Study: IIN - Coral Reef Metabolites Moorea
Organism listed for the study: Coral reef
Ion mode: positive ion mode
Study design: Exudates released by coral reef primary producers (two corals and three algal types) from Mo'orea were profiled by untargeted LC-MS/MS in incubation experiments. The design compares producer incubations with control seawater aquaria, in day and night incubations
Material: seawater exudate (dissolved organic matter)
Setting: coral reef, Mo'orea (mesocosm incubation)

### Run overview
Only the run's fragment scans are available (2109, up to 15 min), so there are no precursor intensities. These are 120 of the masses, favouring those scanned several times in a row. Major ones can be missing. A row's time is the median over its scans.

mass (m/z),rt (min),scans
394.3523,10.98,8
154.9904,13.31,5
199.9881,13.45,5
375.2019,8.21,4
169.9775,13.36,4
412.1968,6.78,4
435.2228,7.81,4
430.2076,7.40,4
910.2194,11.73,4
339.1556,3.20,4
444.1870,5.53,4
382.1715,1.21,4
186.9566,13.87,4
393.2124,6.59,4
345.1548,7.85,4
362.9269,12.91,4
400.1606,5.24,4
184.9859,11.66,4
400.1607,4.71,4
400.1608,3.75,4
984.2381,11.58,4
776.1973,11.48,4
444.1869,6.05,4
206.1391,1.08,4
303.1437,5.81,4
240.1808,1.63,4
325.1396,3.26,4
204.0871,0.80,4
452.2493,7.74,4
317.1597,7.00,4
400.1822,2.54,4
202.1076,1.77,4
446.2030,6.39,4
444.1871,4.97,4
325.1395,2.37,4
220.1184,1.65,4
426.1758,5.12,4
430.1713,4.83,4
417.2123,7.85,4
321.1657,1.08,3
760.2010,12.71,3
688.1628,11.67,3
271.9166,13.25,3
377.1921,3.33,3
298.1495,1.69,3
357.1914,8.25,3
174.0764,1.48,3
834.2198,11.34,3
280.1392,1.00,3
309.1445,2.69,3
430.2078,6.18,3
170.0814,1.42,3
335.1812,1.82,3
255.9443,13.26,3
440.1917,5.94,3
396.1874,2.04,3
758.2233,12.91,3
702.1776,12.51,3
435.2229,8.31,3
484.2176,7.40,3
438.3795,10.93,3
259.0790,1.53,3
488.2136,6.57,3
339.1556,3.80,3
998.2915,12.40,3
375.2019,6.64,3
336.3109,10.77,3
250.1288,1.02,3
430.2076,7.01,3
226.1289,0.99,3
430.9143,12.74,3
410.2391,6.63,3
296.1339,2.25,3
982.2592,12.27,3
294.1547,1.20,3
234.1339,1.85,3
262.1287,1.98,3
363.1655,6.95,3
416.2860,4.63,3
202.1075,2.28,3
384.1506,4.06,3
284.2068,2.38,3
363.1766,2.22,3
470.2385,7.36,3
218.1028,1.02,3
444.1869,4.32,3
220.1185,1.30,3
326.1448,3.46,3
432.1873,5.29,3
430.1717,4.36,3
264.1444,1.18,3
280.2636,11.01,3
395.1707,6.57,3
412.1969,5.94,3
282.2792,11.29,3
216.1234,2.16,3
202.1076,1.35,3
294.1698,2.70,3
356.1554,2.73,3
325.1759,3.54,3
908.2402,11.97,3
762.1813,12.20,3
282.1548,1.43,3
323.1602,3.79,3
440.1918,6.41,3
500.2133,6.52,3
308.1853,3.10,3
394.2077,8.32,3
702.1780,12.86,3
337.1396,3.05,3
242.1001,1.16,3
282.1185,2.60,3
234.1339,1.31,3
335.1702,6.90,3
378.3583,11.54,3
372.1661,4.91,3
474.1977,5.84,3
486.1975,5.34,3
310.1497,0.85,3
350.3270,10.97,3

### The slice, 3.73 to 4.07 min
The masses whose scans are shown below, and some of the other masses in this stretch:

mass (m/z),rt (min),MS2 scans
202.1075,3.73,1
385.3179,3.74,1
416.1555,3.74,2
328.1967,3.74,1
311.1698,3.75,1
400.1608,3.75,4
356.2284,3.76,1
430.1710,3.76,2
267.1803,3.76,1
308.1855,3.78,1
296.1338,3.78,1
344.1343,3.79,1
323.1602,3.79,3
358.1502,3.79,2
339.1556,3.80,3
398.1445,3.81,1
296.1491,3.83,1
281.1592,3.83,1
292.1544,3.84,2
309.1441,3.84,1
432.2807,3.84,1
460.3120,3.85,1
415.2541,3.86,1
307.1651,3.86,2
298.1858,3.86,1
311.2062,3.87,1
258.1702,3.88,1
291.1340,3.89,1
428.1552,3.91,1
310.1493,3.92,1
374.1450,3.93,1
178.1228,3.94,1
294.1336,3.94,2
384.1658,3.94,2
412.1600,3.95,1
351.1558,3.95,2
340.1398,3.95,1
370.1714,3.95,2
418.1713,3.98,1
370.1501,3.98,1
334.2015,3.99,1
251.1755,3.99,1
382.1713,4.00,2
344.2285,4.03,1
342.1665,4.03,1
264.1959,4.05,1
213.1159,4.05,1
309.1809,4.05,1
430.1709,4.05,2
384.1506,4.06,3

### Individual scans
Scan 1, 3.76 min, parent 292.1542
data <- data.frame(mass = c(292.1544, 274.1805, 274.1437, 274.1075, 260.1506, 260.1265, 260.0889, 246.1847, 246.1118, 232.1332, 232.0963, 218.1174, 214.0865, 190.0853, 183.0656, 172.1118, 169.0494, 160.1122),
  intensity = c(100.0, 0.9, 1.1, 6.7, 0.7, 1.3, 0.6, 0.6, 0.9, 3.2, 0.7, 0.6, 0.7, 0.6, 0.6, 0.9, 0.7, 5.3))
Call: Ion formula probably C16H22NO4+. The call may need more than this one scan.
Annotated peaks: 292.1544 = C16H22NO4+ (precursor) | 274.1437 = C16H20NO3+ (H2O lost) | 246.1118 = C14H16NO3+ (C2H6O lost) | 232.1332 = C14H18NO2+ (C2H4O2 lost) | 232.0963 = C13H14NO3+ (C3H8O lost) | 218.1174 = C13H16NO2+ (C3H6O2 lost) | 214.0865 = C13H12NO2+ | 183.0656 = C9H11O4+ | 172.1118 = C12H14N+ | 169.0494 = C8H9O4+ | 160.1122 = C11H14N+

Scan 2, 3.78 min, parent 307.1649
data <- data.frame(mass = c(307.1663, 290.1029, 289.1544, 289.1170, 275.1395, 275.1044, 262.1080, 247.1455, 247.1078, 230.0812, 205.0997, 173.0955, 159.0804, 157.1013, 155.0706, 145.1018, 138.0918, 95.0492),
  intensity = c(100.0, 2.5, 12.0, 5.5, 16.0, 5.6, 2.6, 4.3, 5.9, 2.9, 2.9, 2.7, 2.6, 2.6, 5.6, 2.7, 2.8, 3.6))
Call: Ion formula C16H23N2O4+; adduct and structure open.
Annotated peaks: 307.1663 = C16H23N2O4+ (precursor) | 289.1544 = C16H21N2O3+ (H2O lost) | 275.1395 = C15H19N2O3+ (CH4O lost) | 262.1080 = C14H16NO4+ (C2H7N lost) | 247.1078 = C13H15N2O3+ (C3H8O lost) | 230.0812 = C13H12NO3+ | 173.0955 = C12H13O+ | 159.0804 = C11H11O+ | 157.1013 = C12H13+ | 155.0706 = C8H11O3+ | 145.1018 = C11H13+ | 138.0918 = C8H12NO+ | 95.0492 = C6H7O+

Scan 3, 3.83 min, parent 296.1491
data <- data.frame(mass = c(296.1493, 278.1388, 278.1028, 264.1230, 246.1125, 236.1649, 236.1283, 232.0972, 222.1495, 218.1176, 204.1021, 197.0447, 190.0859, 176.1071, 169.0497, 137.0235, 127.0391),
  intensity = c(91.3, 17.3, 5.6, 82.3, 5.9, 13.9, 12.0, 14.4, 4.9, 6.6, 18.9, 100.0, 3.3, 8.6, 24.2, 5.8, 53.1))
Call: Ion formula C15H22NO5+; adduct and structure open.
Annotated peaks: 296.1493 = C15H22NO5+ (precursor) | 278.1388 = C15H20NO4+ (H2O lost) | 264.1230 = C14H18NO4+ (CH4O lost) | 246.1125 = C14H16NO3+ | 236.1283 = C13H18NO3+ (C2H4O2 lost) | 232.0972 = C13H14NO3+ | 222.1495 = C13H20NO2+ (C2H2O3 lost) | 218.1176 = C13H16NO2+ (C2H6O3 lost) | 204.1021 = C12H14NO2+ (C3H8O3 lost) | 197.0447 = C9H9O5+ (C6H13N lost) | 176.1071 = C11H14NO+ | 169.0497 = C8H9O4+ | 137.0235 = C7H5O3+ | 127.0391 = C6H7O3+

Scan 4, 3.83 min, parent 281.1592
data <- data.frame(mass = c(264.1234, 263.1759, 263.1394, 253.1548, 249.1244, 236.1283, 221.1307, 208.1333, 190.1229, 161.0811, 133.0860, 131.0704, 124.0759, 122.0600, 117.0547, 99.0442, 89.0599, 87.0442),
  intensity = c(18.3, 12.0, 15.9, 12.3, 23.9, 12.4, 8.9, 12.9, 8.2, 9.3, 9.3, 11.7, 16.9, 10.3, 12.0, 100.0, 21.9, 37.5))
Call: By mass alone: 161.0811 C7H13O4+, 133.0860 C6H13O3+, 131.0704 C6H11O3+, 124.0759 C7H10NO+, 122.0600 C7H8NO+, 117.0547 C5H9O3+, 89.0599 C4H9O2+, 87.0442 C4H7O2+. Commonly read as 89.0599 (polyethylene glycol unit), though other structures fit. Tentative formulas, best first: C12H25O7+, score 0.09.

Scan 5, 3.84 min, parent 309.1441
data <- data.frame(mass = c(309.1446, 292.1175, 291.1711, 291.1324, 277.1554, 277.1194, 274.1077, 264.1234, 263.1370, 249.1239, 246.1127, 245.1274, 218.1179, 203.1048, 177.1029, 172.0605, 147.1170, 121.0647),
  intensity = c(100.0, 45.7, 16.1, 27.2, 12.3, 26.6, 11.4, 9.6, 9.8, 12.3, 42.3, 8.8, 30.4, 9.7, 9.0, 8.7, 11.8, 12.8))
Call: Ion formula C15H21N2O5+; adduct and structure open.
Annotated peaks: 309.1446 = C15H21N2O5+ (precursor) | 292.1175 = C15H18NO5+ (NH3 lost) | 277.1194 = C14H17N2O4+ (CH4O lost) | 274.1077 = C15H16NO4+ (H2O + NH3 lost) | 264.1234 = C14H18NO4+ (CH3NO lost) | 249.1239 = C13H17N2O3+ (C2H4O2 lost) | 246.1127 = C14H16NO3+ (CH5NO2 lost) | 218.1179 = C13H16NO2+ (C2H5NO3 lost) | 177.1029 = C10H13N2O+ | 172.0605 = C7H10NO4+ | 147.1170 = C11H15+ | 121.0647 = C8H9O+

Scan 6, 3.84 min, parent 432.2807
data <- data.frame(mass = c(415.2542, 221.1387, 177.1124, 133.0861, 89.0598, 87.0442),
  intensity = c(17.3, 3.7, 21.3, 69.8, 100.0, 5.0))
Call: [M+NH4]+ of C18H38O10, probably Nonaethylene glycol, OCCOCCOCCOCCOCCOCCOCCOCCOCCO. Class: Organooxygen compounds.
Ranked candidates for C18H38O10 [M+NH4]+: 88% Nonaethylene glycol, OCCOCCOCCOCCOCCOCCOCCOCCOCCO | 12% something else
Annotated peaks: 415.2542 = C18H39O10+ (NH3 lost) | 177.1124 = C8H17O4+ (piece *CCOCCOCCOCCO) | 133.0861 = C6H13O3+ (piece *CCOCCOCCO) | 89.0598 = C4H9O2+ (piece *CCOCCO) | 87.0442 = C4H7O2+

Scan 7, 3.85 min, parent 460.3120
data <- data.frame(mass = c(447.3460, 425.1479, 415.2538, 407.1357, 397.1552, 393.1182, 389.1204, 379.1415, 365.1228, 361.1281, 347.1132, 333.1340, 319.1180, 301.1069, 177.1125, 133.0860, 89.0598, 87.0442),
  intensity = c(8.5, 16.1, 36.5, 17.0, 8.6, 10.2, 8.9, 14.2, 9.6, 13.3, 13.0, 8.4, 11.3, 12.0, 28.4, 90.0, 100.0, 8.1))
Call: Likely formula C20H42O10 ([M+NH4]+, ion C20H46NO10+). Class: Organooxygen compounds.
Annotated peaks: 415.2538 = C18H39O10+ (C2H7N lost) | 177.1125 = C8H17O4+ | 133.0860 = C6H13O3+ | 89.0598 = C4H9O2+ | 87.0442 = C4H7O2+

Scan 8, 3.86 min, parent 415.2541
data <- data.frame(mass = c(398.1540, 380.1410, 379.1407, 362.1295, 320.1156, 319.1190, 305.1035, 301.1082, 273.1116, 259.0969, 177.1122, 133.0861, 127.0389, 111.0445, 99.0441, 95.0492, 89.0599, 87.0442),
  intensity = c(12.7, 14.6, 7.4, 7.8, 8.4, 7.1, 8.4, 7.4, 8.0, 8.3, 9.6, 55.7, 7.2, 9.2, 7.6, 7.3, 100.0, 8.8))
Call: Comes out with scan 6, and together they fit one molecule, C18H38O10, as [M+NH4]+ there and [M+H]+ here. [M+H]+ of C18H38O10, probably Nonaethylene glycol, OCCOCCOCCOCCOCCOCCOCCOCCOCCO.
Ranked candidates for C18H38O10 [M+H]+: 83% Nonaethylene glycol, OCCOCCOCCOCCOCCOCCOCCOCCOCCO | 17% something else
Annotated peaks: 177.1122 = C8H17O4+ (piece *CCOCCOCCOCCO) | 133.0861 = C6H13O3+ (piece *CCOCCOCCO) | 127.0389 = C6H7O3+ | 111.0445 = C6H7O2+ | 99.0441 = C5H7O2+ | 95.0492 = C6H7O+ | 89.0599 = C4H9O2+ (piece *CCOCCO) | 87.0442 = C4H7O2+

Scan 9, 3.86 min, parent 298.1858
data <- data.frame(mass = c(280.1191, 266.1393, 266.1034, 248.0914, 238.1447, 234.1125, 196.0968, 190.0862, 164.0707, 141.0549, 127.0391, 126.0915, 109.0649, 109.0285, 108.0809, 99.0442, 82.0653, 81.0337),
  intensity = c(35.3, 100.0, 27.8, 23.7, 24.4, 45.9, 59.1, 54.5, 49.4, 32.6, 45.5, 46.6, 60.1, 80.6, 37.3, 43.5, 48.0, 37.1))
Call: Ion formula C12H28NO7+; adduct and structure open. A better scan would help confirm this.
Annotated peaks: 196.0968 = C10H14NO3+ | 141.0549 = C7H9O3+ | 127.0391 = C6H7O3+ | 109.0649 = C7H9O+ | 109.0285 = C6H5O2+ | 99.0442 = C5H7O2+ | 81.0337 = C5H5O+

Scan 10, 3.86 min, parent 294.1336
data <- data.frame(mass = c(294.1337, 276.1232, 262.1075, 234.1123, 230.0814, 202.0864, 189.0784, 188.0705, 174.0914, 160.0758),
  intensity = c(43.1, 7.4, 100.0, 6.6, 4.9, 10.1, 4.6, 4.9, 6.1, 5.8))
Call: Ion formula C15H20NO5+; adduct and structure open.
Annotated peaks: 294.1337 = C15H20NO5+ (precursor) | 276.1232 = C15H18NO4+ (H2O lost) | 262.1075 = C14H16NO4+ (CH4O lost) | 234.1123 = C13H16NO3+ (C2H4O2 lost) | 230.0814 = C13H12NO3+ | 202.0864 = C12H12NO2+ (C3H8O3 lost) | 188.0705 = C11H10NO2+ | 174.0914 = C11H12NO+ | 160.0758 = C10H10NO+

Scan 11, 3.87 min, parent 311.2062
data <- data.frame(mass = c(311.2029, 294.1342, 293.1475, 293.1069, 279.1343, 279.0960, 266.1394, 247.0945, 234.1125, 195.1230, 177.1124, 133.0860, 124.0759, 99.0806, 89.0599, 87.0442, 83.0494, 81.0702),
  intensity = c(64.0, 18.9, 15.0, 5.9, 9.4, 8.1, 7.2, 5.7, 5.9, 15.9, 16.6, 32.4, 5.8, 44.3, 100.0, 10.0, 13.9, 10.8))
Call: Tentative formulas, best first: C14H31O7+, score 0.68. Top candidate: [M+H]+ of C14H30O7. Assuming C14H31O7+: assigned product ions: 195.1230 C8H19O5+, 177.1124 C8H17O4+, 133.0860 C6H13O3+, 99.0806 C6H11O+, 89.0599 C4H9O2+, 87.0442 C4H7O2+, 83.0494 C5H7O+, 81.0702 C6H9+.

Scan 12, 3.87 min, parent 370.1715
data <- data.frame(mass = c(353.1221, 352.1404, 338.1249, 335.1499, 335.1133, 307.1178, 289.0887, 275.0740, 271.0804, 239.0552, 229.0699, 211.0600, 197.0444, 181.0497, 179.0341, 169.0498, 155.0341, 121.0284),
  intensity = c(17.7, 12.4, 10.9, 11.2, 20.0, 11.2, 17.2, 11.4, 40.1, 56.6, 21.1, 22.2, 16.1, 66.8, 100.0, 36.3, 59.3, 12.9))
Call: Likely formula C14H24O10 ([M+NH4]+, ion C14H28NO10+). A better scan would help confirm this.
Annotated peaks: 239.0552 = C11H11O6+ | 197.0444 = C9H9O5+ | 181.0497 = C9H9O4+ | 179.0341 = C9H7O4+ | 169.0498 = C8H9O4+ | 155.0341 = C7H7O4+ | 121.0284 = C7H5O2+

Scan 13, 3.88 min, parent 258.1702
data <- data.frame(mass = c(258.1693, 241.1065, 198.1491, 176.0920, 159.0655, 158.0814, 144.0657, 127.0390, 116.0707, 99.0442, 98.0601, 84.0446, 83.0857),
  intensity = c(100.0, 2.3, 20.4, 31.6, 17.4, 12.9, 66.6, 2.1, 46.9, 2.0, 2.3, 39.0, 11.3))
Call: Likely formula C13H23NO4 ([M+H]+, ion C13H24NO4+). Class: Carboxylic acids and derivatives.
Ranked candidates for C13H23NO4 [M+H]+: 19% COC(=O)CCC(NC1CCCCC1)C(=O)OC (in silico) | 81% something else
Annotated peaks: 258.1693 = C13H24NO4+ (precursor) | 198.1491 = C11H20NO2+ (C2H4O2 lost) | 176.0920 = C7H14NO4+ (C6H10 lost) | 159.0655 = C7H11O4+ (C6H13N lost) | 158.0814 = C7H12NO3+ | 144.0657 = C6H10NO3+ | 116.0707 = C5H10NO2+ | 84.0446 = C4H6NO+ | 83.0857 = C6H11+

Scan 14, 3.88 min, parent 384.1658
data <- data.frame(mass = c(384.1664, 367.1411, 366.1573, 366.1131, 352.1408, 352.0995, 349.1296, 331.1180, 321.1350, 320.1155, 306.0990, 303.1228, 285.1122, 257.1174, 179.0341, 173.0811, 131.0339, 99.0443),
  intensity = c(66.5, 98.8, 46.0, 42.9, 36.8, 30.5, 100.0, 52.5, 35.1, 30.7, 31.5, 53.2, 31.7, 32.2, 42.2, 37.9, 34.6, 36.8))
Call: Ion formula C18H26NO8+; adduct and structure open.
Annotated peaks: 384.1664 = C18H26NO8+ (precursor) | 349.1296 = C18H21O7+ (H2O + NH3 lost) | 331.1180 = C18H19O6+ (2 H2O + NH3 lost) | 303.1228 = C17H19O5+ | 285.1122 = C17H17O4+ | 257.1174 = C16H17O3+ | 179.0341 = C9H7O4+ | 173.0811 = C8H13O4+ | 131.0339 = C5H7O4+ | 99.0443 = C5H7O2+

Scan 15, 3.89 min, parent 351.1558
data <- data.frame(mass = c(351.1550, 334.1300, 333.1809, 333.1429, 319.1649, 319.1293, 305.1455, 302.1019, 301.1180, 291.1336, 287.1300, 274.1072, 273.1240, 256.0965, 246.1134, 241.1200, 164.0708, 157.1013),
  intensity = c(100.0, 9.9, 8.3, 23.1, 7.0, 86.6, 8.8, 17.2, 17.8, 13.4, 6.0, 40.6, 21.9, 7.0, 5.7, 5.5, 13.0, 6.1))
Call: Ion formula probably C17H23N2O6+. A better scan would help confirm this.
Annotated peaks: 351.1550 = C17H23N2O6+ (precursor) | 334.1300 = C17H20NO6+ (NH3 lost) | 319.1293 = C16H19N2O5+ (CH4O lost) | 302.1019 = C16H16NO5+ | 301.1180 = C16H17N2O4+ | 291.1336 = C15H19N2O4+ (C2H4O2 lost) | 274.1072 = C15H16NO4+ (C2H7NO2 lost) | 273.1240 = C15H17N2O3+ (C2H6O3 lost) | 256.0965 = C15H14NO3+ | 246.1134 = C14H16NO3+ | 164.0708 = C9H10NO2+ | 157.1013 = C12H13+

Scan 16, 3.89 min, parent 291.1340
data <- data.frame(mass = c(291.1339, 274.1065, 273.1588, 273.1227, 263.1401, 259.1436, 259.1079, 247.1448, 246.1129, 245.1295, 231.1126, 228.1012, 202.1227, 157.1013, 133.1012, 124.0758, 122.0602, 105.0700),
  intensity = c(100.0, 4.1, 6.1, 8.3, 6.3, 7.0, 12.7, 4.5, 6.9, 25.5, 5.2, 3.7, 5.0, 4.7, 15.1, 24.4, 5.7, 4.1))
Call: Ion formula C15H19N2O4+; adduct and structure open.
Annotated peaks: 291.1339 = C15H19N2O4+ (precursor) | 273.1227 = C15H17N2O3+ (H2O lost) | 263.1401 = C14H19N2O3+ (CO lost) | 259.1079 = C14H15N2O3+ (CH4O lost) | 247.1448 = C14H19N2O2+ (CO2 lost) | 246.1129 = C14H16NO3+ (CH3NO lost) | 245.1295 = C14H17N2O2+ (CH2O2 lost) | 231.1126 = C13H15N2O2+ (C2H4O2 lost) | 228.1012 = C14H14NO2+ (CH5NO2 lost) | 202.1227 = C13H16NO+ (C2H3NO3 lost) | 157.1013 = C12H13+ | 133.1012 = C10H13+ | 124.0758 = C7H10NO+ | 122.0602 = C7H8NO+ | 105.0700 = C8H9+

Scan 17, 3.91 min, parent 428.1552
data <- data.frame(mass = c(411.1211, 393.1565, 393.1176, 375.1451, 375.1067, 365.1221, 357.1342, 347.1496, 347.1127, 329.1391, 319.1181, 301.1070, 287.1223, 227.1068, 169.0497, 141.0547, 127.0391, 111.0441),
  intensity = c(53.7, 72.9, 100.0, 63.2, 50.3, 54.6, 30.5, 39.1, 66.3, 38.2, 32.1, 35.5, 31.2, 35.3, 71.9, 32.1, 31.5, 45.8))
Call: Ion formula C19H26NO10+; adduct and structure open.
Annotated peaks: 393.1176 = C19H21O9+ (H2O + NH3 lost) | 375.1067 = C19H19O8+ (2 H2O + NH3 lost) | 365.1221 = C18H21O8+ (CH5NO2 lost) | 347.1127 = C18H19O7+ | 319.1181 = C17H19O6+ | 301.1070 = C17H17O5+ | 227.1068 = C15H15O2+ | 169.0497 = C8H9O4+ | 141.0547 = C7H9O3+ | 127.0391 = C6H7O3+ | 111.0441 = C6H7O2+

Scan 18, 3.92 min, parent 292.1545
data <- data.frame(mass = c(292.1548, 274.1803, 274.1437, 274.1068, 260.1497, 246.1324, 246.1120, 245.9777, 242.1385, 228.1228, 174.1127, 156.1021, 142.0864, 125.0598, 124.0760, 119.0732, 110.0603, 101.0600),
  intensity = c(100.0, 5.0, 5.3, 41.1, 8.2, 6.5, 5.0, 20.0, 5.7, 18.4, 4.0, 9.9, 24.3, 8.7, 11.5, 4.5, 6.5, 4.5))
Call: Ion formula probably C16H22NO4+.
Annotated peaks: 292.1548 = C16H22NO4+ (precursor) | 274.1437 = C16H20NO3+ (H2O lost) | 246.1120 = C14H16NO3+ (C2H6O lost) | 242.1385 = C12H20NO4+ (C4H2 lost) | 228.1228 = C11H18NO4+ (C5H4 lost) | 174.1127 = C8H16NO3+ | 156.1021 = C8H14NO2+ | 142.0864 = C7H12NO2+ | 125.0598 = C7H9O2+ | 124.0760 = C7H10NO+ | 119.0732 = C8H9N+• | 110.0603 = C6H8NO+ | 101.0600 = C5H9O2+

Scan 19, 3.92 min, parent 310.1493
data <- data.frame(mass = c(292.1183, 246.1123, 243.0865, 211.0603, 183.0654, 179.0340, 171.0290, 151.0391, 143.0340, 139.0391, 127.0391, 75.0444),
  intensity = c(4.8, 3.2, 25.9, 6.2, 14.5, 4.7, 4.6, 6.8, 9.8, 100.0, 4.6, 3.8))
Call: Likely formula C12H20O8 ([M+NH4]+, ion C12H24NO8+).
Annotated peaks: 243.0865 = C11H15O6+ | 211.0603 = C10H11O5+ | 183.0654 = C9H11O4+ | 179.0340 = C9H7O4+ | 151.0391 = C8H7O3+ | 143.0340 = C6H7O4+ | 139.0391 = C7H7O3+ | 127.0391 = C6H7O3+

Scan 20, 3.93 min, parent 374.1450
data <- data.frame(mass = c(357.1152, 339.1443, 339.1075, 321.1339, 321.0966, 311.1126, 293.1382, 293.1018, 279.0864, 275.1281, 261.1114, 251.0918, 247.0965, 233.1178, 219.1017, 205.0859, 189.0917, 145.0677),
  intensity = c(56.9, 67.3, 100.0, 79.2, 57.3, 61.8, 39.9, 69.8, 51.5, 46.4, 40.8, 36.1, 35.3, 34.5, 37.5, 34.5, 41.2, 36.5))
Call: Ion formula C16H24NO9+; adduct and structure open.
Annotated peaks: 339.1075 = C16H19O8+ (H2O + NH3 lost) | 321.0966 = C16H17O7+ (2 H2O + NH3 lost) | 311.1126 = C15H19O7+ (CH5NO2 lost) | 293.1018 = C15H17O6+ | 279.0864 = C14H15O6+ | 261.1114 = C15H17O4+ | 251.0918 = C13H15O5+ | 247.0965 = C14H15O4+ | 233.1178 = C14H17O3+ | 219.1017 = C13H15O3+ | 205.0859 = C12H13O3+ | 189.0917 = C12H13O2+

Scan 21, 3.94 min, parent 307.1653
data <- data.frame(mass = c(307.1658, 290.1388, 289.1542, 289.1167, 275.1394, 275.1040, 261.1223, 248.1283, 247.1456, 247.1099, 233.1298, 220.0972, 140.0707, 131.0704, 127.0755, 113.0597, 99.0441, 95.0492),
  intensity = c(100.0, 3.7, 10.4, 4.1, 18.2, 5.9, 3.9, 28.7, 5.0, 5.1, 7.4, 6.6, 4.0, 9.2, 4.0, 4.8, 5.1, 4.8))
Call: Ion formula C16H23N2O4+; adduct and structure open.
Annotated peaks: 307.1658 = C16H23N2O4+ (precursor) | 290.1388 = C16H20NO4+ (NH3 lost) | 289.1542 = C16H21N2O3+ (H2O lost) | 275.1394 = C15H19N2O3+ (CH4O lost) | 248.1283 = C14H18NO3+ (C2H5NO lost) | 220.0972 = C12H14NO3+ (C4H9NO lost) | 140.0707 = C7H10NO2+ | 131.0704 = C6H11O3+ | 127.0755 = C7H11O2+ | 113.0597 = C6H9O2+ | 99.0441 = C5H7O2+ | 95.0492 = C6H7O+

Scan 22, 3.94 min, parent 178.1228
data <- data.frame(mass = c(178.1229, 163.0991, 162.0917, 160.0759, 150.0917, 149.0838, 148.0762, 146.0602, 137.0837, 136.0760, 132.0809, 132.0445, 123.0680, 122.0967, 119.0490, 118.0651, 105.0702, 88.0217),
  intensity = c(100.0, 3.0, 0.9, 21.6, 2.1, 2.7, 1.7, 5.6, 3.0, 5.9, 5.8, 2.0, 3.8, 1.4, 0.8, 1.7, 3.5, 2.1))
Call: Ion formula C11H16NO+; adduct and structure open.
Annotated peaks: 178.1229 = C11H16NO+ (precursor) | 163.0991 = C10H13NO+• | 162.0917 = C10H12NO+ (CH4 lost) | 150.0917 = C9H12NO+ (C2H4 lost) | 149.0838 = C9H11NO+• | 148.0762 = C9H10NO+ (C2H6 lost) | 137.0837 = C8H11NO+• | 136.0760 = C8H10NO+ (C3H6 lost) | 132.0809 = C9H10N+ (C2H6O lost) | 123.0680 = C7H9NO+• | 122.0967 = C8H12N+ (C3H4O lost) | 118.0651 = C8H8N+ (C3H8O lost) | 105.0702 = C8H9+ (C3H7NO lost)

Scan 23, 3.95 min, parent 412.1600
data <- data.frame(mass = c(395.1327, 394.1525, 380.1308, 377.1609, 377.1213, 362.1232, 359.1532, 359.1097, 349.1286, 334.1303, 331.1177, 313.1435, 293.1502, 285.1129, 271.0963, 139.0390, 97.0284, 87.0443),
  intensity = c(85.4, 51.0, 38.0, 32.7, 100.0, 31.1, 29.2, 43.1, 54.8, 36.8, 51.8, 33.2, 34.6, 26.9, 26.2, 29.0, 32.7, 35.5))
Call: Ion formula C19H26NO9+; adduct and structure open.
Annotated peaks: 395.1327 = C19H23O9+ (NH3 lost) | 362.1232 = C18H20NO7+ | 349.1286 = C18H21O7+ (CH5NO2 lost) | 331.1177 = C18H19O6+ | 285.1129 = C17H17O4+ | 271.0963 = C16H15O4+ | 139.0390 = C7H7O3+ | 97.0284 = C5H5O2+ | 87.0443 = C4H7O2+

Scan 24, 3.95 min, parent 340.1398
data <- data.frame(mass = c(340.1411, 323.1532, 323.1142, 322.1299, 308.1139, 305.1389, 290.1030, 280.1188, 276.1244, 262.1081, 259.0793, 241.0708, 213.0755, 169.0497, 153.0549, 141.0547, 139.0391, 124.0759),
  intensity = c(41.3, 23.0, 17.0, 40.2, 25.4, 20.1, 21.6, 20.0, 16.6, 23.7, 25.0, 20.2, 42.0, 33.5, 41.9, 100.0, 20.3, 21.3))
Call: Ion formula C16H22NO7+; adduct and structure open.
Annotated peaks: 340.1411 = C16H22NO7+ (precursor) | 322.1299 = C16H20NO6+ (H2O lost) | 308.1139 = C15H18NO6+ (CH4O lost) | 290.1030 = C15H16NO5+ | 280.1188 = C14H18NO5+ (C2H4O2 lost) | 262.1081 = C14H16NO4+ (C2H6O3 lost) | 241.0708 = C11H13O6+ (C5H9NO lost) | 213.0755 = C10H13O5+ | 169.0497 = C8H9O4+ | 153.0549 = C8H9O3+ | 141.0547 = C7H9O3+ | 139.0391 = C7H7O3+ | 124.0759 = C7H10NO+

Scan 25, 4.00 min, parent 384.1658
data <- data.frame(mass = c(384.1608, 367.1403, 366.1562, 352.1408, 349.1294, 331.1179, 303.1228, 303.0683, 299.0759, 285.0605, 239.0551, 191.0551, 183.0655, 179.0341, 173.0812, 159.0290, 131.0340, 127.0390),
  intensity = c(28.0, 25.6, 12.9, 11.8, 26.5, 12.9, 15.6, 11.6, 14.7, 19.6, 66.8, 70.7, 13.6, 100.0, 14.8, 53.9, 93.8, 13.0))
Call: Ion formula C18H26NO8+; adduct and structure open.
Annotated peaks: 367.1403 = C18H23O8+ (NH3 lost) | 366.1562 = C18H24NO7+ (H2O lost) | 352.1408 = C17H22NO7+ (CH4O lost) | 349.1294 = C18H21O7+ (H2O + NH3 lost) | 331.1179 = C18H19O6+ (2 H2O + NH3 lost) | 303.1228 = C17H19O5+ | 299.0759 = C13H15O8+ (C5H11N lost) | 285.0605 = C12H13O8+ (C6H13N lost) | 239.0551 = C11H11O6+ | 191.0551 = C7H11O6+ | 183.0655 = C9H11O4+ | 179.0341 = C9H7O4+ | 173.0812 = C8H13O4+ | 159.0290 = C6H7O5+ | 131.0340 = C5H7O4+ | 127.0390 = C6H7O3+

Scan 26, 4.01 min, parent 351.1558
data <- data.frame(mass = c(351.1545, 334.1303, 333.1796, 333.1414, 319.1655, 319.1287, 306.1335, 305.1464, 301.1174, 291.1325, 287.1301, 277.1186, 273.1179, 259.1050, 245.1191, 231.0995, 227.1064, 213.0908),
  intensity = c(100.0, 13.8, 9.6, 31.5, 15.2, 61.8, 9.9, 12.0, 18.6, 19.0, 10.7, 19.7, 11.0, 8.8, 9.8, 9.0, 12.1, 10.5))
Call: Neutral losses: NH3 to 334.1303, CH4O to 319.1287, CH3NO to 306.1335.

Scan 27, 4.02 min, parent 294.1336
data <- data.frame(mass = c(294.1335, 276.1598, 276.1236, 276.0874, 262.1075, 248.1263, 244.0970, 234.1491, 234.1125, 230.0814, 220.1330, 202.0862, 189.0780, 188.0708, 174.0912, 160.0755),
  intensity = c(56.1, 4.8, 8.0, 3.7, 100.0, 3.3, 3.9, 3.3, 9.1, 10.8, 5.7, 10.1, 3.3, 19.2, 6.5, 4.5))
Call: Likely formula C15H19NO5 ([M+H]+, ion C15H20NO5+).
Annotated peaks: 294.1335 = C15H20NO5+ (precursor) | 276.1236 = C15H18NO4+ (H2O lost) | 262.1075 = C14H16NO4+ (CH4O lost) | 234.1125 = C13H16NO3+ (C2H4O2 lost) | 230.0814 = C13H12NO3+ | 220.1330 = C13H18NO2+ (C2H2O3 lost) | 202.0862 = C12H12NO2+ (C3H8O3 lost) | 188.0708 = C11H10NO2+ | 174.0912 = C11H12NO+ | 160.0755 = C10H10NO+

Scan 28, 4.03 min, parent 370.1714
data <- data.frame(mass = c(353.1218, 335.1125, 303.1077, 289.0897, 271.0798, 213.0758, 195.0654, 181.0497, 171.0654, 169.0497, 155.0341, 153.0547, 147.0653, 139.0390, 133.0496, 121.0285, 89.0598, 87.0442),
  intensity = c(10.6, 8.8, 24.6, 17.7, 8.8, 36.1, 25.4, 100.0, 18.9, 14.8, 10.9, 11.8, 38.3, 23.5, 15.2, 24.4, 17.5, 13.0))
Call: Likely formula C14H24O10 ([M+NH4]+, ion C14H28NO10+).
Annotated peaks: 303.1077 = C13H19O8+ | 195.0654 = C10H11O4+ | 181.0497 = C9H9O4+ | 171.0654 = C8H11O4+ | 169.0497 = C8H9O4+ | 155.0341 = C7H7O4+ | 153.0547 = C8H9O3+ | 147.0653 = C6H11O4+ | 139.0390 = C7H7O3+ | 133.0496 = C5H9O4+ | 121.0285 = C7H5O2+ | 89.0598 = C4H9O2+ | 87.0442 = C4H7O2+

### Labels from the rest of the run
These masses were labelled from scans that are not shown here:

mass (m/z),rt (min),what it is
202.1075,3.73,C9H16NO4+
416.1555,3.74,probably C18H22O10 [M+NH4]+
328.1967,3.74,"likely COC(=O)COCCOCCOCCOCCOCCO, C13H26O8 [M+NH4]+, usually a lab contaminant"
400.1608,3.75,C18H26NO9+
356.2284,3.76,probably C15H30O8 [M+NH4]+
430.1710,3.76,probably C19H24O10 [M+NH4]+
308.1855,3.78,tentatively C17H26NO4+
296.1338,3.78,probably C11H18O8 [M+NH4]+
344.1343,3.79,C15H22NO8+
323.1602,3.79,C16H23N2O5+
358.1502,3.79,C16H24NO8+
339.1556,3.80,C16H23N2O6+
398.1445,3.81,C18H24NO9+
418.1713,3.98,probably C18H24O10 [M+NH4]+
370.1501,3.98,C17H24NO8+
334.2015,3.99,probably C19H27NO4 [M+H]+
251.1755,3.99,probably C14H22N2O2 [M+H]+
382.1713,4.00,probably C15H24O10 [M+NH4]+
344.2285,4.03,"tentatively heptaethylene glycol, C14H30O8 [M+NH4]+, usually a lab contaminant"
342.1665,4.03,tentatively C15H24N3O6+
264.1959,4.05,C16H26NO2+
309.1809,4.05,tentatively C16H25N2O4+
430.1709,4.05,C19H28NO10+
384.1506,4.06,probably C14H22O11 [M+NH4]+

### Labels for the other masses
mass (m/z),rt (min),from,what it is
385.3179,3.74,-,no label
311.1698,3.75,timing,"probably [M+H]+ of the molecule that gives 328.1967 (likely COC(=O)COCCOCCOCCOCCOCCO), usually a lab contaminant"
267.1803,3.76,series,"likely an ethoxylated polymer, one of a series with steps of C2H4O"
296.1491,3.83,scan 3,C15H22NO5+
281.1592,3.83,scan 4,no label
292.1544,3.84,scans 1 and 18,tentatively C16H22NO4+
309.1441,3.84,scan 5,C15H21N2O5+
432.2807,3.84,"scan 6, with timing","probably [M+NH4]+ of the molecule that gives 415.2541 (likely Nonaethylene glycol), usually a lab contaminant"
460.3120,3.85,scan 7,"probably C20H42O10 [M+NH4]+, in a PEG-type series, so probably a contaminant"
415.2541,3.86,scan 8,"likely Nonaethylene glycol, C18H38O10 [M+H]+, usually a lab contaminant"
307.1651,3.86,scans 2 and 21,C16H23N2O4+
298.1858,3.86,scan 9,"probably C12H28NO7+, in a PEG-type series, so probably a contaminant"
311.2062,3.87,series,"likely an ethoxylated polymer, one of a series with steps of C2H4O"
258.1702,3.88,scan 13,probably C13H23NO4 [M+H]+
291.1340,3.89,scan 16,C15H19N2O4+
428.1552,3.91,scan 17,C19H26NO10+
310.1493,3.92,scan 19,probably C12H20O8 [M+NH4]+
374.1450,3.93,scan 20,C16H24NO9+
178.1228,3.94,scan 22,C11H16NO+
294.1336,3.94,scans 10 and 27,probably C15H19NO5 [M+H]+
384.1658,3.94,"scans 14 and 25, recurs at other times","C18H26NO8+ (perhaps background, or a peak's tail)"
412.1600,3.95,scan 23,C19H26NO9+
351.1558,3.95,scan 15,tentatively C17H23N2O6+
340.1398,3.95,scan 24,C16H22NO7+
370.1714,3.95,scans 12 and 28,probably C14H24O10 [M+NH4]+
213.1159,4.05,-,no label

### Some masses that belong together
- At 3.74 min, 2 masses probably come from one molecule, likely COC(=O)COCCOCCOCCOCCOCCO (C13H26O8), usually a lab contaminant: 328.1967 [M+NH4]+ and 311.1698 [M+H]+.
- At 3.86 min, 2 masses probably come from one molecule, likely Nonaethylene glycol (C18H38O10), usually a lab contaminant: 415.2541 [M+H]+ and 432.2807 [M+NH4]+.